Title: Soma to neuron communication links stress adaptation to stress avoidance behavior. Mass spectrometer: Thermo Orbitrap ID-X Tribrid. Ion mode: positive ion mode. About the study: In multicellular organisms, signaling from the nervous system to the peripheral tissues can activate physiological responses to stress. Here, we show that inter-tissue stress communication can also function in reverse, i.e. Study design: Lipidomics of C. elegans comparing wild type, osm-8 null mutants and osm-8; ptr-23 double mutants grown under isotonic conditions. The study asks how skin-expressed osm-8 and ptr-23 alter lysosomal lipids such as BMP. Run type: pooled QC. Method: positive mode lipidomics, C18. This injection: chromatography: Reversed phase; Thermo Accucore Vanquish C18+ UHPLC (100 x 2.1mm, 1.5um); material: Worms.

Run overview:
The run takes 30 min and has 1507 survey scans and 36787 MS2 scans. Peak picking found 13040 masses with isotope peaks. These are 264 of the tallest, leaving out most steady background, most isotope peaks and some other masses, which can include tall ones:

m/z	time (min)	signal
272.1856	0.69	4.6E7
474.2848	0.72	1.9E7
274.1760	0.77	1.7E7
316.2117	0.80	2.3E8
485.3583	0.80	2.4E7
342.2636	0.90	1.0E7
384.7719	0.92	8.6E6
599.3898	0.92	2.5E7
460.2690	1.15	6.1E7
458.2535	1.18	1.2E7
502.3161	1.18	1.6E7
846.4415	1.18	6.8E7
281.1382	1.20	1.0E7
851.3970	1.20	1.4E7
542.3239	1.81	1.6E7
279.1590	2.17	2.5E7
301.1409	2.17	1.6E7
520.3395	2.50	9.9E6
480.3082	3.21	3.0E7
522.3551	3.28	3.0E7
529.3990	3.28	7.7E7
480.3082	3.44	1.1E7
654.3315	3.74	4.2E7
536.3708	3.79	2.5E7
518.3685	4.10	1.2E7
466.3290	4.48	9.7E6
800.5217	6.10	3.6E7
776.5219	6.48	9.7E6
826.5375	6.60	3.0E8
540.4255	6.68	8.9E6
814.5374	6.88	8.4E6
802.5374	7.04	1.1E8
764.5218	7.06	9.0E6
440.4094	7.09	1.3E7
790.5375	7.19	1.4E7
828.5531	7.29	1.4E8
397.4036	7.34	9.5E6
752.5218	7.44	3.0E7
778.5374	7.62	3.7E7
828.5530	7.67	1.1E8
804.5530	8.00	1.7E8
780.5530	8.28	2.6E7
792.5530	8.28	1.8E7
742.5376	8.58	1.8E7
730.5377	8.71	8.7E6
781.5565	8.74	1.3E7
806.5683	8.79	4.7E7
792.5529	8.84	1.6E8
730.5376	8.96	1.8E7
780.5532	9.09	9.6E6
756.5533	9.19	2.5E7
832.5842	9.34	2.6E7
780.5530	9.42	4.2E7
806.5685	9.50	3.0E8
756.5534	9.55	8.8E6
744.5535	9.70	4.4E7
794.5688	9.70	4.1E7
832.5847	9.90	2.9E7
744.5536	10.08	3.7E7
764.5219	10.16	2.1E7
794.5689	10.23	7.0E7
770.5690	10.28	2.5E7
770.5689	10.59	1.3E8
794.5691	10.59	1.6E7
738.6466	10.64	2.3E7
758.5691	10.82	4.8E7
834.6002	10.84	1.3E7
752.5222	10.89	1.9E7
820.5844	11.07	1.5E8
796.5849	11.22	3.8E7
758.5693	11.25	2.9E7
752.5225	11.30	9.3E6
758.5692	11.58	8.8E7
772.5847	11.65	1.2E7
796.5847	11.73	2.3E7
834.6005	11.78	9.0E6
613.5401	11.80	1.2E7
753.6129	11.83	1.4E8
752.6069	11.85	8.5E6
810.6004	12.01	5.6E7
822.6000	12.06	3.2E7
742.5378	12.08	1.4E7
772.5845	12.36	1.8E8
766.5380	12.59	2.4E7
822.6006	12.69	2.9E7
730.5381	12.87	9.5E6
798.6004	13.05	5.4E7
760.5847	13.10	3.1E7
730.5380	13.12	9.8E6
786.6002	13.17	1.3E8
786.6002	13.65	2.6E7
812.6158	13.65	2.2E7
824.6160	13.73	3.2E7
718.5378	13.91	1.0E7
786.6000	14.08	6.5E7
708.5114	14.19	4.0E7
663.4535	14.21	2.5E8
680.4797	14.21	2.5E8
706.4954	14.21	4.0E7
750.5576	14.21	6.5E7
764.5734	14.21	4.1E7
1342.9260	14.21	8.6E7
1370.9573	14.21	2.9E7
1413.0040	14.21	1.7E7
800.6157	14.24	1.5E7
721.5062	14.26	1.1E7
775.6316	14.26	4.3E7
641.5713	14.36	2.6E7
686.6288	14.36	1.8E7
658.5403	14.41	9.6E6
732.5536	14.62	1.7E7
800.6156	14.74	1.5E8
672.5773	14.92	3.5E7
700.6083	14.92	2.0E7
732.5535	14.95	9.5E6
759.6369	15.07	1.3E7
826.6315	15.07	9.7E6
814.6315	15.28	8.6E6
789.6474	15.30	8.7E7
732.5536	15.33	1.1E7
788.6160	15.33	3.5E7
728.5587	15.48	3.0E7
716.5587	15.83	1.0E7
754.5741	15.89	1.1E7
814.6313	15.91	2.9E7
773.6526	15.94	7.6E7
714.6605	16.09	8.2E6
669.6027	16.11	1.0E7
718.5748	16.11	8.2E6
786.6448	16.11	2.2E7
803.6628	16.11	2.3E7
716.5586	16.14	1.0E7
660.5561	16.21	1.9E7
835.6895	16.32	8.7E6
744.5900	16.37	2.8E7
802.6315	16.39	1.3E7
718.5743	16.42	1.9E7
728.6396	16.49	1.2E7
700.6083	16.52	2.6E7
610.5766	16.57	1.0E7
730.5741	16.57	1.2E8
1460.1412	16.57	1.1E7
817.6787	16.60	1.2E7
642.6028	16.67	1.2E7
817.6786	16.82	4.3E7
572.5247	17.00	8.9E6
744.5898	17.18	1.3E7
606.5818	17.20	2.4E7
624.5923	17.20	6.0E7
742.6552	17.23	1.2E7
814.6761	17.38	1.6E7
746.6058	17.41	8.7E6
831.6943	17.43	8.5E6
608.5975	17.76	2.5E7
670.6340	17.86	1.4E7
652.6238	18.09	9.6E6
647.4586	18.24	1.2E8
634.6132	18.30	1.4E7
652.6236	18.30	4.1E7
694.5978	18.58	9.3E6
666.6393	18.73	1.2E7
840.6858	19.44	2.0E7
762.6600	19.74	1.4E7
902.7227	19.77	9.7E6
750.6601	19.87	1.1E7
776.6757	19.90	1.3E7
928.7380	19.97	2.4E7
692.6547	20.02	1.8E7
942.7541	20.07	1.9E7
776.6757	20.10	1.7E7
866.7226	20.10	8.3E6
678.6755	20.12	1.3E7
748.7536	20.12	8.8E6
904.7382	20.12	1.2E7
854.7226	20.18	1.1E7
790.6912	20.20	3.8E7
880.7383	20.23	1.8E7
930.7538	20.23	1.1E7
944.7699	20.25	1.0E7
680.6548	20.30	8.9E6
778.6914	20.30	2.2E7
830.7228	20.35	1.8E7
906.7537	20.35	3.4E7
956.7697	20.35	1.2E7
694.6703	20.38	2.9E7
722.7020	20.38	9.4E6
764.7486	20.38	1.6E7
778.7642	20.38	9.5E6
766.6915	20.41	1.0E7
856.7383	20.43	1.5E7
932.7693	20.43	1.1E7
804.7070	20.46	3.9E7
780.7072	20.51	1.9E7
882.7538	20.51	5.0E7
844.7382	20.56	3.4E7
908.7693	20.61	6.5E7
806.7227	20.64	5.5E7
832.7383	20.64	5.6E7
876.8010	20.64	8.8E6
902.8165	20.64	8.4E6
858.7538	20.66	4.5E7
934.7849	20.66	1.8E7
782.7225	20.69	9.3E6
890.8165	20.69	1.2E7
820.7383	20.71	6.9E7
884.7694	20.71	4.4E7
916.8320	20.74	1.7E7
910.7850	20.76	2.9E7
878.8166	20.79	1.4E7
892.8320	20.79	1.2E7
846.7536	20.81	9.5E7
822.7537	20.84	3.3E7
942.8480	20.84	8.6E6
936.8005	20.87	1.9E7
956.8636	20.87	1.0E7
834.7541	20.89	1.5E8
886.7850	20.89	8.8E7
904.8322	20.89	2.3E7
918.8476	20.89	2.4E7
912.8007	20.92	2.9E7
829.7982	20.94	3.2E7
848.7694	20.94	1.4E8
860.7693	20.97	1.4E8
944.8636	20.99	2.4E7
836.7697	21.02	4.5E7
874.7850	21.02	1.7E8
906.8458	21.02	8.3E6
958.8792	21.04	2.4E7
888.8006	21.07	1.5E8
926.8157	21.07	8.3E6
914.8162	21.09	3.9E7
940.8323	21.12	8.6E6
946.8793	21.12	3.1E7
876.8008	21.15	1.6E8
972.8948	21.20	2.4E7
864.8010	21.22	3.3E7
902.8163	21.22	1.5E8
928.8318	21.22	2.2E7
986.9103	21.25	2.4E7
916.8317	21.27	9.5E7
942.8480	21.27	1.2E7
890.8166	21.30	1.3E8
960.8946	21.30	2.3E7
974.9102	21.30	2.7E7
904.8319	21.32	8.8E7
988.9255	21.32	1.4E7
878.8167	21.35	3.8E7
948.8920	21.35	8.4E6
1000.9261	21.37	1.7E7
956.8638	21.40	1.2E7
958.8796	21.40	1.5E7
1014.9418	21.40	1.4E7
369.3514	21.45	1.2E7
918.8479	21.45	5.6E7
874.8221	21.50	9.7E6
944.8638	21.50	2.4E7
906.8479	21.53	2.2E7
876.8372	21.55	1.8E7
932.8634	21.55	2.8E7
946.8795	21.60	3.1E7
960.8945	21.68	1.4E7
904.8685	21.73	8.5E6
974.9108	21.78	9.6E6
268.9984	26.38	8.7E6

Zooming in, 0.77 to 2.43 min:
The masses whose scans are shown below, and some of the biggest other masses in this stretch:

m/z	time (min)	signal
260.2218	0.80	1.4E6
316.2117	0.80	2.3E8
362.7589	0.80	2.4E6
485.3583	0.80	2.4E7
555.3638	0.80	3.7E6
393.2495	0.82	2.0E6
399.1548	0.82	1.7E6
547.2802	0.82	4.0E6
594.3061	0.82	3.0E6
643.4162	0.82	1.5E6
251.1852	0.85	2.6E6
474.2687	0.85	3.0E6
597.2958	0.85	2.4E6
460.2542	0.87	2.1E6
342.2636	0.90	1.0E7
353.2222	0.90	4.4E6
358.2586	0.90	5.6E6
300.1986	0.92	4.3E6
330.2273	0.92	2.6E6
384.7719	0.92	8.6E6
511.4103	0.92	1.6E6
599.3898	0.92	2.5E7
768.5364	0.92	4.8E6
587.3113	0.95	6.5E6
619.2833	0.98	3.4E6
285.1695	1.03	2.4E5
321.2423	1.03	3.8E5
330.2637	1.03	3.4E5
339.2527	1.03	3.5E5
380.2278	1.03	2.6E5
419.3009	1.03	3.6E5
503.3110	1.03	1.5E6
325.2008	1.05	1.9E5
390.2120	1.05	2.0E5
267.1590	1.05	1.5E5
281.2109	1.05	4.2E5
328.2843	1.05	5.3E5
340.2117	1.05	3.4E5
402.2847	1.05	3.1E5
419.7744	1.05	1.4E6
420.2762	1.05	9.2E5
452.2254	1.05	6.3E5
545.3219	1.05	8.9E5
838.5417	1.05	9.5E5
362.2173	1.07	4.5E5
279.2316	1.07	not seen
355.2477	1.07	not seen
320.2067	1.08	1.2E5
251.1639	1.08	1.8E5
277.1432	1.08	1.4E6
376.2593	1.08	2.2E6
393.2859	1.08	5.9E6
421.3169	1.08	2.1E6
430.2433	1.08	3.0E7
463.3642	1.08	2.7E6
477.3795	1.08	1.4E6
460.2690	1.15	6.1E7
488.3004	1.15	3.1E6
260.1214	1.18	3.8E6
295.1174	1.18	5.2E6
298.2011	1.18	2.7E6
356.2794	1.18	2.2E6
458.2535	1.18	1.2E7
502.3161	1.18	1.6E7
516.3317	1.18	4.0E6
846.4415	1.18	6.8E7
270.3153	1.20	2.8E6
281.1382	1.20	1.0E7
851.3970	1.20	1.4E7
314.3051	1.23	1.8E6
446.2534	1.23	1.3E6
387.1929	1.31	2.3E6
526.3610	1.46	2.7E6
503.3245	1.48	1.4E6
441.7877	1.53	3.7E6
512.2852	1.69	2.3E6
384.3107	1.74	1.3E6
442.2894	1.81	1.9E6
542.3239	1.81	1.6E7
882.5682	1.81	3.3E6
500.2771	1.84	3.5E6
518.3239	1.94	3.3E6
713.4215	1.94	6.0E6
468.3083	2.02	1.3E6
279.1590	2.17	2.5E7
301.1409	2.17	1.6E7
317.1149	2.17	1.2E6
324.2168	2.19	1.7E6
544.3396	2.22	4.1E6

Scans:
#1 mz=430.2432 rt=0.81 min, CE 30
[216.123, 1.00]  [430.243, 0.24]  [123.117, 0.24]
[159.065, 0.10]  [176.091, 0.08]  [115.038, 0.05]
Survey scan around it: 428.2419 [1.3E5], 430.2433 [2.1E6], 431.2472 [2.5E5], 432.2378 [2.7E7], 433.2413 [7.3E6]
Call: [M+H]+ of C21H35NO8, probably COC(=O)CCC(=O)OCCN1C(C)(C)CC(OC(=O)CCC(=O)OC)CC1(C)C.
Peaks:
- 115.038 = C5H7O3+
- 123.117 = C9H15+
- 159.065 = C7H11O4+
- 176.091 = C7H14NO4+
- 216.123 = C10H18NO4+
- 430.243 = C21H36NO8+ (precursor)
Structure candidates for C21H35NO8 [M+H]+, most likely first:
- COC(=O)CCC(=O)OCCN1C(C)(C)CC(OC(=O)CCC(=O)OC)CC1(C)C 0.77
- not listed 0.23

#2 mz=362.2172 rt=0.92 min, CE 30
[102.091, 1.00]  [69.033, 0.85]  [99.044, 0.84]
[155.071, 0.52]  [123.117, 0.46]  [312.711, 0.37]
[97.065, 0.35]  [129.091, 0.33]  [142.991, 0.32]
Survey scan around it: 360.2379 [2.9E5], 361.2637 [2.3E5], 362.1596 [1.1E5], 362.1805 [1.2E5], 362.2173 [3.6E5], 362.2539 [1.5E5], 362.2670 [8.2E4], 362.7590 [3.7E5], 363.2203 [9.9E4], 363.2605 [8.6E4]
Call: Ion formula probably C17H32NO7+. The spectrum may be mixed.
Peaks:
- 69.033 = C4H5O+
- 97.065 = C6H9O+
- 99.044 = C5H7O2+
- 123.117 = C9H15+
- 129.091 = C7H13O2+
- 155.071 = C8H11O3+

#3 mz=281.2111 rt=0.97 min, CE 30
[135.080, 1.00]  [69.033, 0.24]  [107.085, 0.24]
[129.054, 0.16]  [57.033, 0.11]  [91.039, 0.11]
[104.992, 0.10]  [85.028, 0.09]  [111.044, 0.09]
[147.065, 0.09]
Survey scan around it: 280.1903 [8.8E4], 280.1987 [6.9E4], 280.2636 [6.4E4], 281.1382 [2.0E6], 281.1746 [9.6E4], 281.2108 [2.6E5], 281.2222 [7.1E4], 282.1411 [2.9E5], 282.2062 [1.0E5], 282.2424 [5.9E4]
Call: Ion formula probably C17H29O3+. The spectrum may be mixed.
Peaks:
- 57.033 = C3H5O+
- 69.033 = C4H5O+
- 85.028 = C4H5O2+ loss of C13H24O
- 91.039 = C3H7O3+ loss of C14H22
- 107.085 = C8H11+ loss of C9H18O3
- 111.044 = C6H7O2+ loss of C11H22O
- 129.054 = C6H9O3+ loss of C11H20
- 135.080 = C9H11O+ loss of C8H18O2
Structure candidates for C17H28O3 [M+H]+, most likely first:
- Dihydropanaxacol, CCCCCCCC(O)C(O)CC#CC#CC(O)CC 0.12
- not listed 0.88

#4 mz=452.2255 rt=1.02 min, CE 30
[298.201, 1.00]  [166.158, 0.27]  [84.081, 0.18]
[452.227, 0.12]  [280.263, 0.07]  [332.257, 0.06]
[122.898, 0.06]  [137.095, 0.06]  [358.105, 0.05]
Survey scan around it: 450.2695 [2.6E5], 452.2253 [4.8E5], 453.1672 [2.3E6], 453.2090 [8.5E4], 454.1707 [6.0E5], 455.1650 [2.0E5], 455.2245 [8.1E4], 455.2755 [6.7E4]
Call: This mass peaks at the same time as that of scan 1, and the two masses fit one molecule, C21H35NO8, as [M+H]+ there and [M+Na]+ here. So this ion is probably C21H35NNaO8+.
Peaks:
- 84.081 = C5H10N+
- 166.158 = C11H20N+
- 280.263 = C18H34NO+ loss of C3HNaO7
- 298.201 = C16H28NO4+ loss of C5H7NaO4
- 452.227 = C21H35NNaO8+ (precursor)
Structure candidates for C21H35NO8 [M+Na]+, most likely first:
- COC(=O)CCC(=O)OCCN1C(C)(C)CC(OC(=O)CCC(=O)OC)CC1(C)C 0.52
- not listed 0.48

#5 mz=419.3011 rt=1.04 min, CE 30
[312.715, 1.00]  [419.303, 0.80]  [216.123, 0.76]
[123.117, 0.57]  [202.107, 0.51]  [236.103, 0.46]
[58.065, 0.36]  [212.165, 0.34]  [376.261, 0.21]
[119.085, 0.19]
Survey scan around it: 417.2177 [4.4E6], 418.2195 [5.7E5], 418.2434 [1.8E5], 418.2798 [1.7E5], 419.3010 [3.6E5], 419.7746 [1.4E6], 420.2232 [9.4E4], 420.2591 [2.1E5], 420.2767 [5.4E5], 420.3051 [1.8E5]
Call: Low-mass fragments fit 123.117 C9H15+, 119.085 C9H11+, 58.065 C3H8N+. The spectrum may be mixed.

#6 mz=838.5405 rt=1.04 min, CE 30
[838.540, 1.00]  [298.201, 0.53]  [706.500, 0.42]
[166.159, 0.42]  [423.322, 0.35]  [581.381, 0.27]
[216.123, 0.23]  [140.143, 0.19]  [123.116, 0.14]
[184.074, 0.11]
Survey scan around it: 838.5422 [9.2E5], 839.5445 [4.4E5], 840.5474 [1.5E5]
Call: Low-mass fragments fit 166.159 C11H20N+, 140.143 C9H18N+, 123.116 C9H15+.

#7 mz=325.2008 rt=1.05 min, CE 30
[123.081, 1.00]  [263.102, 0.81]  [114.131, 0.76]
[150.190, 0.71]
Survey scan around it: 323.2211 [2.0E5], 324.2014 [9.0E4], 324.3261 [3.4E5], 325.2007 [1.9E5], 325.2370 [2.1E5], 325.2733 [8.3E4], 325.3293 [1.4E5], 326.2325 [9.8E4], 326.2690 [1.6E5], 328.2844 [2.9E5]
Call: Ion formula probably C18H29O5+. A better scan would help confirm this. The spectrum may be mixed.

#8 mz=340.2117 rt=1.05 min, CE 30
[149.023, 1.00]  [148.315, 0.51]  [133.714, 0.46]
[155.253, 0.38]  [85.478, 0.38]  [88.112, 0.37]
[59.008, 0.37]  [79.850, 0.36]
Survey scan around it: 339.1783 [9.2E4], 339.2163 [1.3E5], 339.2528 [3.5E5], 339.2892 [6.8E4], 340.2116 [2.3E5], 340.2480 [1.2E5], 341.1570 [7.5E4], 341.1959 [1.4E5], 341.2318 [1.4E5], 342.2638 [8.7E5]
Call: Ion formula probably C18H30NO5+. Some main peaks are unassigned, so the spectrum may be mixed.

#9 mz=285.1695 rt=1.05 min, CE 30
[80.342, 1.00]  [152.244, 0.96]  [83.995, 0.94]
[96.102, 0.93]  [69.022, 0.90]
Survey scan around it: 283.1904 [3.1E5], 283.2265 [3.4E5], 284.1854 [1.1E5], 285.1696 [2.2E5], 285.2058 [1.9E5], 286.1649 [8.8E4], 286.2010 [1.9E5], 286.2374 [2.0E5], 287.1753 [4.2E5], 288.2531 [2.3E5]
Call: Ion formula probably C15H25O5+. A better scan would help confirm this. Some main peaks are unassigned, so the spectrum may be mixed.

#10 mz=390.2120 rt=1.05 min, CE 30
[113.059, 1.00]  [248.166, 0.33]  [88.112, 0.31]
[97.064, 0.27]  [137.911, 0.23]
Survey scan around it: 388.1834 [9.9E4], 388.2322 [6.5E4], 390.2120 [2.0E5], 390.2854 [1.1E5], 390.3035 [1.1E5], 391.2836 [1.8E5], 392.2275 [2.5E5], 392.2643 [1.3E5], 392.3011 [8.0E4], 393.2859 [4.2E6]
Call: Low-mass fragments fit 113.059 C6H9O2+, 97.064 C6H9O+, 88.112 C5H14N+. The spectrum may be mixed.

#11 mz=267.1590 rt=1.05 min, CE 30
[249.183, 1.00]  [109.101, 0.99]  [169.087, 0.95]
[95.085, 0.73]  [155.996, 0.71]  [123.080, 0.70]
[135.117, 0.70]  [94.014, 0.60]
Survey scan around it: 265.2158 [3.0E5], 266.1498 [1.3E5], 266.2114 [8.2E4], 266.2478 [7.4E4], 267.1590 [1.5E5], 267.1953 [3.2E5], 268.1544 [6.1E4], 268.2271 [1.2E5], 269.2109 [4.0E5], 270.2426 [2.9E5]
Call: Composition C15H23O4+; not identified further. A better scan would help confirm this. The spectrum may be mixed.
Peaks:
- 95.085 = C7H11+ loss of C8H12O4
- 109.101 = C8H13+ loss of C7H10O4
- 123.080 = C8H11O+ loss of C7H12O3
- 135.117 = C10H15+ loss of C5H8O4
- 169.087 = C9H13O3+ loss of C6H10O

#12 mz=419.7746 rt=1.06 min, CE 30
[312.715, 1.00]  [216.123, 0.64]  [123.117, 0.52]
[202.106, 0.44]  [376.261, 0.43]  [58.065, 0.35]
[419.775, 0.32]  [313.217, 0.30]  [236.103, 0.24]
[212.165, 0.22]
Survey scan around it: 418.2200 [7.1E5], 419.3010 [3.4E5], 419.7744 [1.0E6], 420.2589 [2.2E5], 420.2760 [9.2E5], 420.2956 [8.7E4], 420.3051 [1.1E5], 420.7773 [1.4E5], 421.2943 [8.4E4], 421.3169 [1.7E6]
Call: Low-mass fragments fit 123.117 C9H15+, 58.065 C3H8N+. The spectrum may be mixed.

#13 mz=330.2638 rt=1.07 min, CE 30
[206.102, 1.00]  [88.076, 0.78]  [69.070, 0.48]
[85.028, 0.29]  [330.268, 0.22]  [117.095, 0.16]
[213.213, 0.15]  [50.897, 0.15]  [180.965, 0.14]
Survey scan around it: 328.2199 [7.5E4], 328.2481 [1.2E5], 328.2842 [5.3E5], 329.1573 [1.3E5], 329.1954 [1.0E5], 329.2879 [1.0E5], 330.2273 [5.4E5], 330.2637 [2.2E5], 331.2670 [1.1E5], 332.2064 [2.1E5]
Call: Low-mass fragments fit 88.076 C4H10NO+, 85.028 C4H5O2+, 69.070 C5H9+. The spectrum may be mixed.

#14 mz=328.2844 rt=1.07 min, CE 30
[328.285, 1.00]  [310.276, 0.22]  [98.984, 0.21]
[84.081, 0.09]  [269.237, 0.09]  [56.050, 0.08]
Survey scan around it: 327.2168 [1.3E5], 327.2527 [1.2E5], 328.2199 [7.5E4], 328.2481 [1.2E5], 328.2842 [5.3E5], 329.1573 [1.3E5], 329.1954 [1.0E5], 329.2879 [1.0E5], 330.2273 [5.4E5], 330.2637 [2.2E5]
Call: Ion formula probably C19H38NO3+.

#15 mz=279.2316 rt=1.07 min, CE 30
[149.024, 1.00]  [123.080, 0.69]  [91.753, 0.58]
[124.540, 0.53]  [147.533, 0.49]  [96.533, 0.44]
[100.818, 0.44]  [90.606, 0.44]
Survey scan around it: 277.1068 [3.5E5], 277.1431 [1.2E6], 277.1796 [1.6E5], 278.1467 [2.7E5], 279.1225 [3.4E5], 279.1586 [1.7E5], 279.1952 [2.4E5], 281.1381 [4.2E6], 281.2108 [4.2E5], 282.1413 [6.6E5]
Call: Composition C18H31O2+; not identified further. This ion alone may not settle the call. Some main peaks are unassigned, so the spectrum may be mixed.

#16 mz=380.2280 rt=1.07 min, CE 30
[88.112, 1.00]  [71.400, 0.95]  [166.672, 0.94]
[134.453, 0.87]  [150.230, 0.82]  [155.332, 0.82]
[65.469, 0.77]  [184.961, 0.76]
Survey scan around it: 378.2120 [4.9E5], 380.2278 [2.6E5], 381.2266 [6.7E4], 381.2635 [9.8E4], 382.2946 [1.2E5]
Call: Composition C17H34NO8+; not identified further. This ion alone may not settle the call. Some main peaks are unassigned, so the spectrum may be mixed.

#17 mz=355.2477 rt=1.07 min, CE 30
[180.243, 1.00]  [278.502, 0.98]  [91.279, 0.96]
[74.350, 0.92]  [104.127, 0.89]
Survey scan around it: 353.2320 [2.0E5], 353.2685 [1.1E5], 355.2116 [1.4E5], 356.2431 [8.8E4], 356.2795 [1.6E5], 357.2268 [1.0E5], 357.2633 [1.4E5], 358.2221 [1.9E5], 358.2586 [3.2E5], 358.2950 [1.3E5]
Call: Ion formula probably C20H35O5+. This ion alone may not settle the call. Some main peaks are unassigned, so the spectrum may be mixed.

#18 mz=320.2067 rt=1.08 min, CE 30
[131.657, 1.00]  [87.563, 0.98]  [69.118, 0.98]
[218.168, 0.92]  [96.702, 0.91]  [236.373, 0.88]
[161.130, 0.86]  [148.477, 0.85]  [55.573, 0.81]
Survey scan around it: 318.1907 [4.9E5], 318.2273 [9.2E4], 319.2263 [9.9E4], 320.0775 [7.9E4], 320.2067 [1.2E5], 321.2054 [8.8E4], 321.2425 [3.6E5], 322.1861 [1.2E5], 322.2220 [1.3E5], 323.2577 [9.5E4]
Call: Ion formula probably C15H30NO6+. A better scan would help confirm this. Some main peaks are unassigned, so the spectrum may be mixed.

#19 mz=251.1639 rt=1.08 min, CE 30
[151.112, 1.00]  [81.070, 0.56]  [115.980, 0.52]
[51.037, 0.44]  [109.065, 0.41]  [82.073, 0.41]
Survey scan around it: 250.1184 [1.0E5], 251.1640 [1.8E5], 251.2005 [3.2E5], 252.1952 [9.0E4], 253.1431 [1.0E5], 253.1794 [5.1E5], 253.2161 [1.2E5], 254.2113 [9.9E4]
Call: Ion formula probably C15H23O3+. The spectrum may be mixed.
Peaks:
- 81.070 = C6H9+ loss of C9H14O3
- 109.065 = C7H9O+ loss of C8H14O2
- 151.112 = C10H15O+ loss of C5H8O2
Structure candidates for C15H22O3 [M+H]+, most likely first:
- CC=CC1OC(=O)C2(CCCCC2)C(=O)C1(C)C 0.16
- (3-hydroxy-1-adamantyl) 2-methylbut-2-enoate, CC=C(C)C(=O)OC12CC3CC(CC(O)(C3)C1)C2 0.07
- CC=C(C)C(=O)OC1C(=O)C(C)=CCC1C(C)C 0.04
- not listed 0.73

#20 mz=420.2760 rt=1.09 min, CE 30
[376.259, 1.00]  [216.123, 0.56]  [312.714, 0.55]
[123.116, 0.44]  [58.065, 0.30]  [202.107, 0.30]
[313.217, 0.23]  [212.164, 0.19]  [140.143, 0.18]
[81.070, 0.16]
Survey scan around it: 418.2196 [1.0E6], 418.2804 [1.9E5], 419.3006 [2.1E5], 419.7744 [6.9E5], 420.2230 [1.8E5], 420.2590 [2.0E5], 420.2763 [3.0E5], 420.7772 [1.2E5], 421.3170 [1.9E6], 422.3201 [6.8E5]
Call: Low-mass fragments fit 140.143 C9H18N+, 123.116 C9H15+, 81.070 C6H9+, 58.065 C3H8N+. The spectrum may be mixed.

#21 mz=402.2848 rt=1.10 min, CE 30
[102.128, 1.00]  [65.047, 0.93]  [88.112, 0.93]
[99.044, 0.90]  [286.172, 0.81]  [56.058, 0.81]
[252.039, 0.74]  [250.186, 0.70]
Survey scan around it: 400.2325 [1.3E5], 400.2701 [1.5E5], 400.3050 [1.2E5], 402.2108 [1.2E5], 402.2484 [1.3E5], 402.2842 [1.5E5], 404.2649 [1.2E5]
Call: Ion formula probably C21H40NO6+. The spectrum may be mixed.

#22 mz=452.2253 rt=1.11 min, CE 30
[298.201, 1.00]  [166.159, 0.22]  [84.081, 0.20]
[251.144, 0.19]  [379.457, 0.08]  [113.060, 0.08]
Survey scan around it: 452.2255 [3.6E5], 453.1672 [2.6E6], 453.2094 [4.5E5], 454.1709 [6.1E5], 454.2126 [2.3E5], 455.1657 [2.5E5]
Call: This mass peaks at the same time as that of scan 1, and together they fit one molecule, C21H35NO8, as [M+H]+ there and [M+Na]+ here. That would make the ion C21H35NNaO8+.
Peaks:
- 84.081 = C5H10N+
- 113.060 = C6H9O2+
- 166.159 = C11H20N+
- 298.201 = C16H28NO4+ loss of C5H7NaO4
Structure candidates for C21H35NO8 [M+Na]+, most likely first:
- COC(=O)CCC(=O)OCCN1C(C)(C)CC(OC(=O)CCC(=O)OC)CC1(C)C 0.37
- not listed 0.63

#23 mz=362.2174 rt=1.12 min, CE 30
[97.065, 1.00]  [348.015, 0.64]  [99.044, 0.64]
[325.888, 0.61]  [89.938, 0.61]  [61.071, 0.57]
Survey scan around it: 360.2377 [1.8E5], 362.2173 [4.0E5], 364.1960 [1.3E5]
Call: Composition C17H32NO7+; not identified further. A better scan would help confirm this. Some main peaks are unassigned, so the spectrum may be mixed.

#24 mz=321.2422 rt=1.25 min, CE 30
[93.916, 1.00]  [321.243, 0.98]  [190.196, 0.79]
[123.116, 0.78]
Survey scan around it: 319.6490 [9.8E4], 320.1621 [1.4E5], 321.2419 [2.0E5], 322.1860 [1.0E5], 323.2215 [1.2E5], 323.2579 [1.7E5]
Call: Composition C20H33O3+; not identified further. A better scan would help confirm this. Some main peaks are unassigned, so the spectrum may be mixed.

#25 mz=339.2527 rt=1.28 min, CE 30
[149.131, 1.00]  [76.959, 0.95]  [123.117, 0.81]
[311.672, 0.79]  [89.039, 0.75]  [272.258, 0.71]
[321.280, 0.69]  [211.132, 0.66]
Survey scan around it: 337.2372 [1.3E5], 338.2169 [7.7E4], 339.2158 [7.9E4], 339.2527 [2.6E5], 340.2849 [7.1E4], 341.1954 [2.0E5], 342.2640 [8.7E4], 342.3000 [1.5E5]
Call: Ion formula probably C20H35O4+. A better scan would help confirm this.
Peaks:
- 89.039 = C7H5+
- 123.117 = C9H15+
- 149.131 = C11H17+ loss of C9H18O4
- 211.132 = C12H19O3+ loss of C8H16O

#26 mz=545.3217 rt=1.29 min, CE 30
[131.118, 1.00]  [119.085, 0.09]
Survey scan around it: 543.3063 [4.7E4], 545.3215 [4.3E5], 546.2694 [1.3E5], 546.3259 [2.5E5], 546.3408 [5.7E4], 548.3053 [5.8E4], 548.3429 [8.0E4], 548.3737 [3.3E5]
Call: Low-mass fragments fit 131.118 C6H15N2O+, 119.085 C9H11+. Ranked ion formulas (unconfirmed): C30H45N2O7+ 0.24.

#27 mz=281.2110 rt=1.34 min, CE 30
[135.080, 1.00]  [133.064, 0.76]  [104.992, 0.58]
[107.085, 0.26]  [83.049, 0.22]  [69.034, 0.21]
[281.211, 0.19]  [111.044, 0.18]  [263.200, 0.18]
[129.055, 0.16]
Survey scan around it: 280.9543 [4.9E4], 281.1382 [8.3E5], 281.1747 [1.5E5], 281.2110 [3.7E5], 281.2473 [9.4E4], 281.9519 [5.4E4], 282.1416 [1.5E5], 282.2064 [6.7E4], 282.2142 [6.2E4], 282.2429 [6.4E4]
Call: Ion formula probably C17H29O3+. The spectrum may be mixed.
Peaks:
- 69.034 = C4H5O+
- 83.049 = C5H7O+ loss of C12H22O2
- 107.085 = C8H11+ loss of C9H18O3
- 111.044 = C6H7O2+ loss of C11H22O
- 129.055 = C6H9O3+ loss of C11H20
- 133.064 = C9H9O+
- 135.080 = C9H11O+ loss of C8H18O2
- 263.200 = C17H27O2+ loss of H2O
- 281.211 = C17H29O3+ (precursor)

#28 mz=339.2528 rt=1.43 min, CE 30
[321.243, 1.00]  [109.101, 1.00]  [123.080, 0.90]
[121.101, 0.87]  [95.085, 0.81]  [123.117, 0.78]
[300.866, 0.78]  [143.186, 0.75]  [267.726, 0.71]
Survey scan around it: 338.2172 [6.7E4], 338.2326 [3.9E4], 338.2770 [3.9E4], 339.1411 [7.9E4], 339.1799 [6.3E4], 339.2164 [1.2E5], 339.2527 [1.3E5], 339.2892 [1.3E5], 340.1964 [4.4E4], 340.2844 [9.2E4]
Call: Composition C20H35O4+; not identified further. The spectrum may be mixed.
Peaks:
- 95.085 = C7H11+
- 109.101 = C8H13+
- 121.101 = C9H13+
- 123.080 = C8H11O+
- 123.117 = C9H15+
Structure candidates for C20H34O4 [M+H]+, most likely first:
- Nuapapuin a methyl ester, COC(=O)C(C)C1CCC(C)(CCC2=C(C)CCCC2(C)C)OO1 0.22
- not listed 0.78

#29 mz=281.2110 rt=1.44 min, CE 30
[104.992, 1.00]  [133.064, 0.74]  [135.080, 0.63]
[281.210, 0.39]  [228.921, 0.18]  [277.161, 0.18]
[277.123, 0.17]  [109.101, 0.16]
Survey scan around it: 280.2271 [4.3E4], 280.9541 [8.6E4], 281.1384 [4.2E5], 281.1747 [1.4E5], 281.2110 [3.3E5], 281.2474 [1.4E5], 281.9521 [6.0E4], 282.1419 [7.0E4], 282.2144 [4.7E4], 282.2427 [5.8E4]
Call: Ion formula probably C17H29O3+. A better scan would help confirm this. The spectrum may be mixed.

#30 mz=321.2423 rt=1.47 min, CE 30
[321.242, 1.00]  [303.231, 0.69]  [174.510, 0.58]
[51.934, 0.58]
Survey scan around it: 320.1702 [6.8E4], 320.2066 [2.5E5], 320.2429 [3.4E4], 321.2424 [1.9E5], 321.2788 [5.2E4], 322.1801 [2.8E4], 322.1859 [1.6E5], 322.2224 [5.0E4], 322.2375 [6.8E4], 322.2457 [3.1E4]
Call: Composition C20H33O3+; not identified further. A better scan would help confirm this.

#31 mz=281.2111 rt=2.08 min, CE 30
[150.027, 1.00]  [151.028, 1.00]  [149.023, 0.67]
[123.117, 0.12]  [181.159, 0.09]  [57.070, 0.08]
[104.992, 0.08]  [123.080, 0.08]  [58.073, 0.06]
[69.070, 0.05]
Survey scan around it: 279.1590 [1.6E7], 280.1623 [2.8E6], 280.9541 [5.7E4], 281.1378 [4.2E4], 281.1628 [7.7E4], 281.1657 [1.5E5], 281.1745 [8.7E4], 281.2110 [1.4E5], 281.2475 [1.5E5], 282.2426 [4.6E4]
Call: Low-mass fragments fit 123.080 C8H11O+, 57.070 C4H9+. The spectrum may be mixed.

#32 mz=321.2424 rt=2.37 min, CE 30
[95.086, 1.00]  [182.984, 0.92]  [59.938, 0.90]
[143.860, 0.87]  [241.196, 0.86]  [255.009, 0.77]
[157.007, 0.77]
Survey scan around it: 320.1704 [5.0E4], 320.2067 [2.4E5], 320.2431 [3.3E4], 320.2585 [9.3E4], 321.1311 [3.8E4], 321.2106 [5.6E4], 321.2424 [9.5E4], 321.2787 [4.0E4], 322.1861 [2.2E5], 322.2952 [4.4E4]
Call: Composition C20H33O3+; not identified further. A better scan would help confirm this. Some main peaks are unassigned, so the spectrum may be mixed. The spectrum may be mixed.

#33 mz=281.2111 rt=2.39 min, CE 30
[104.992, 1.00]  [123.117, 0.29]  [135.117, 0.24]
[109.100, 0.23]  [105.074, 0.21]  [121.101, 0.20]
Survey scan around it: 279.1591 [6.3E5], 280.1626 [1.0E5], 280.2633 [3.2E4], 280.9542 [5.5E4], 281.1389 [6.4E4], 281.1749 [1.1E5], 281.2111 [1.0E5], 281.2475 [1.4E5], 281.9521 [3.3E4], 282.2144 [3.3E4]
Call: Ion formula probably C17H29O3+. This spectrum alone may not be enough to confirm it. Some main peaks are unassigned, so the spectrum may be mixed. The spectrum may be mixed.

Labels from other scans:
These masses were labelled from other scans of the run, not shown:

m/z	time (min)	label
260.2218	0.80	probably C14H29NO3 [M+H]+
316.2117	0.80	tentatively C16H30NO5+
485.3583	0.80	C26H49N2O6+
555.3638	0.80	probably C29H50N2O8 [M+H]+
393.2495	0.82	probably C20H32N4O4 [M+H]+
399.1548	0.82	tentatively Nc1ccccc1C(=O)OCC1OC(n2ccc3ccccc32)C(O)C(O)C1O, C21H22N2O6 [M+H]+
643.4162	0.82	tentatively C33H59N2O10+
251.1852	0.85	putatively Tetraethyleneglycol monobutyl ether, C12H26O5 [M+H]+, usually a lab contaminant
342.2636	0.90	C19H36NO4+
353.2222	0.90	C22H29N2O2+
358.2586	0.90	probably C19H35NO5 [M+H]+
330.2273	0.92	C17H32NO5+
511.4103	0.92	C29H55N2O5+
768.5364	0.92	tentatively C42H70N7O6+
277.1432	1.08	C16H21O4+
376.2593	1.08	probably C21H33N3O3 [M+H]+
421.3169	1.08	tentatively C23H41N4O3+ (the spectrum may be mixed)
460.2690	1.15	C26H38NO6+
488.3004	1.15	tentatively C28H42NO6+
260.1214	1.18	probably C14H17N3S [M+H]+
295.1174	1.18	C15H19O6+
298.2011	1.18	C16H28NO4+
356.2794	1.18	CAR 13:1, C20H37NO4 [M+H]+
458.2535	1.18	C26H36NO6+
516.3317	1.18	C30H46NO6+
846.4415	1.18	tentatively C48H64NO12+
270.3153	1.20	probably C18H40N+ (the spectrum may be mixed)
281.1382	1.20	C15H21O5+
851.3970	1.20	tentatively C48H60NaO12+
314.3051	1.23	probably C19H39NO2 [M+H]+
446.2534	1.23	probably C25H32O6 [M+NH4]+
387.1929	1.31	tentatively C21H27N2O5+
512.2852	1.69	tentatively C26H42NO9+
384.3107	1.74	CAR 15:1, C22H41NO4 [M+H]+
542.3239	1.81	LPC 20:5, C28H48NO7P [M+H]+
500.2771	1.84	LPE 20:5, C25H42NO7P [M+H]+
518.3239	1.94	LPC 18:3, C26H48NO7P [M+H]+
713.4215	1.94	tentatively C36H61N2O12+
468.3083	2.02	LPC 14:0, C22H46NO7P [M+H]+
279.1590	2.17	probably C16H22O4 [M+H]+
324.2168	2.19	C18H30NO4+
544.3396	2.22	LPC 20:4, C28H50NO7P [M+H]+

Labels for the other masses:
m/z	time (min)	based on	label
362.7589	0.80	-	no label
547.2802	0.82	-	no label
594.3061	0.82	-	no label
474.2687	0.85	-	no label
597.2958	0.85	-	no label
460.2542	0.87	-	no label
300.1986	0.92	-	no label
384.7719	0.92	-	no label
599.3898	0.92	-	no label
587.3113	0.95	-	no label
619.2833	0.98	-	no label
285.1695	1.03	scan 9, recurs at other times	tentatively C15H25O5+ (the spectrum may be mixed) (perhaps background, or a peak's tail)
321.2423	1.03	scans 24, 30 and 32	probably C20H33O3+ (the spectrum may be mixed)
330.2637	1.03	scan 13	no label
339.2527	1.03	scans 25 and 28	tentatively C20H35O4+
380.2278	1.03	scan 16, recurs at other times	probably C17H34NO8+ (the spectrum may be mixed) (perhaps background, or a peak's tail)
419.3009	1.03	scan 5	no label
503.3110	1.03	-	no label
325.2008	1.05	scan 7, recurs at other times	tentatively C18H29O5+ (the spectrum may be mixed) (perhaps background, or a peak's tail)
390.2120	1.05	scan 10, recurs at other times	no label (perhaps background, or a peak's tail)
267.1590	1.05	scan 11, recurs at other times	probably C15H23O4+ (the spectrum may be mixed) (perhaps background, or a peak's tail)
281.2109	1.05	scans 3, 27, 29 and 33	tentatively C17H29O3+ (the spectrum may be mixed)
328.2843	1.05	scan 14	tentatively C19H38NO3+
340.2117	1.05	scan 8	tentatively C18H30NO5+ (the spectrum may be mixed)
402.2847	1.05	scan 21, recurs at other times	tentatively C21H40NO6+ (the spectrum may be mixed) (perhaps background, or a peak's tail)
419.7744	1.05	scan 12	no label
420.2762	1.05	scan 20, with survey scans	probably an isotope peak of 419.7744
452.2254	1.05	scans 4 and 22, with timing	probably [M+Na]+ of the molecule that gives 430.2433 (C21H35NO8), usually a lab contaminant
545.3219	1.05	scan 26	no label
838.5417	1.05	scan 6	no label
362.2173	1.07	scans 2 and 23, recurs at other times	tentatively C17H32NO7+ (the spectrum may be mixed) (perhaps background, or a peak's tail)
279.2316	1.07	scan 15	probably C18H31O2+ (the spectrum may be mixed) (not in the survey scan, so doubtful)
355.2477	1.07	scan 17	tentatively C20H35O5+ (the spectrum may be mixed) (not in the survey scan, so doubtful)
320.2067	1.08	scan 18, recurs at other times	tentatively C15H30NO6+ (the spectrum may be mixed) (perhaps background, or a peak's tail)
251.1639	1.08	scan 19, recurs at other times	tentatively C15H23O3+ (the spectrum may be mixed) (perhaps background, or a peak's tail)
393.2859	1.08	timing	probably [M+NH4]+ of the molecule that gives 376.2593 (C21H33N3O3)
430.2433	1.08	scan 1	likely COC(=O)CCC(=O)OCCN1C(C)(C)CC(OC(=O)CCC(=O)OC)CC1(C)C, C21H35NO8 [M+H]+, usually a lab contaminant
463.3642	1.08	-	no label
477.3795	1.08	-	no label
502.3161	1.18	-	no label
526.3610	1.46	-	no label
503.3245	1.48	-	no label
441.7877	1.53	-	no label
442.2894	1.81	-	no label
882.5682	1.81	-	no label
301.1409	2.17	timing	probably [M+Na]+ of the molecule that gives 279.1590 (C16H22O4)
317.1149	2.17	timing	probably [M+K]+ of the molecule that gives 279.1590 (C16H22O4)

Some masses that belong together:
- At 1.08 min, 2 masses probably come from one molecule, likely COC(=O)CCC(=O)OCCN1C(C)(C)CC(OC(=O)CCC(=O)OC)CC1(C)C (C21H35NO8), usually a lab contaminant: 430.2433 [M+H]+ and 452.2254 [M+Na]+.
- At 1.08 min, 2 masses probably come from one molecule, C21H33N3O3: 376.2593 [M+H]+ and 393.2859 [M+NH4]+.
- At 2.17 min, 3 masses probably come from one molecule, C16H22O4: 279.1590 [M+H]+, 301.1409 [M+Na]+ and 317.1149 [M+K]+.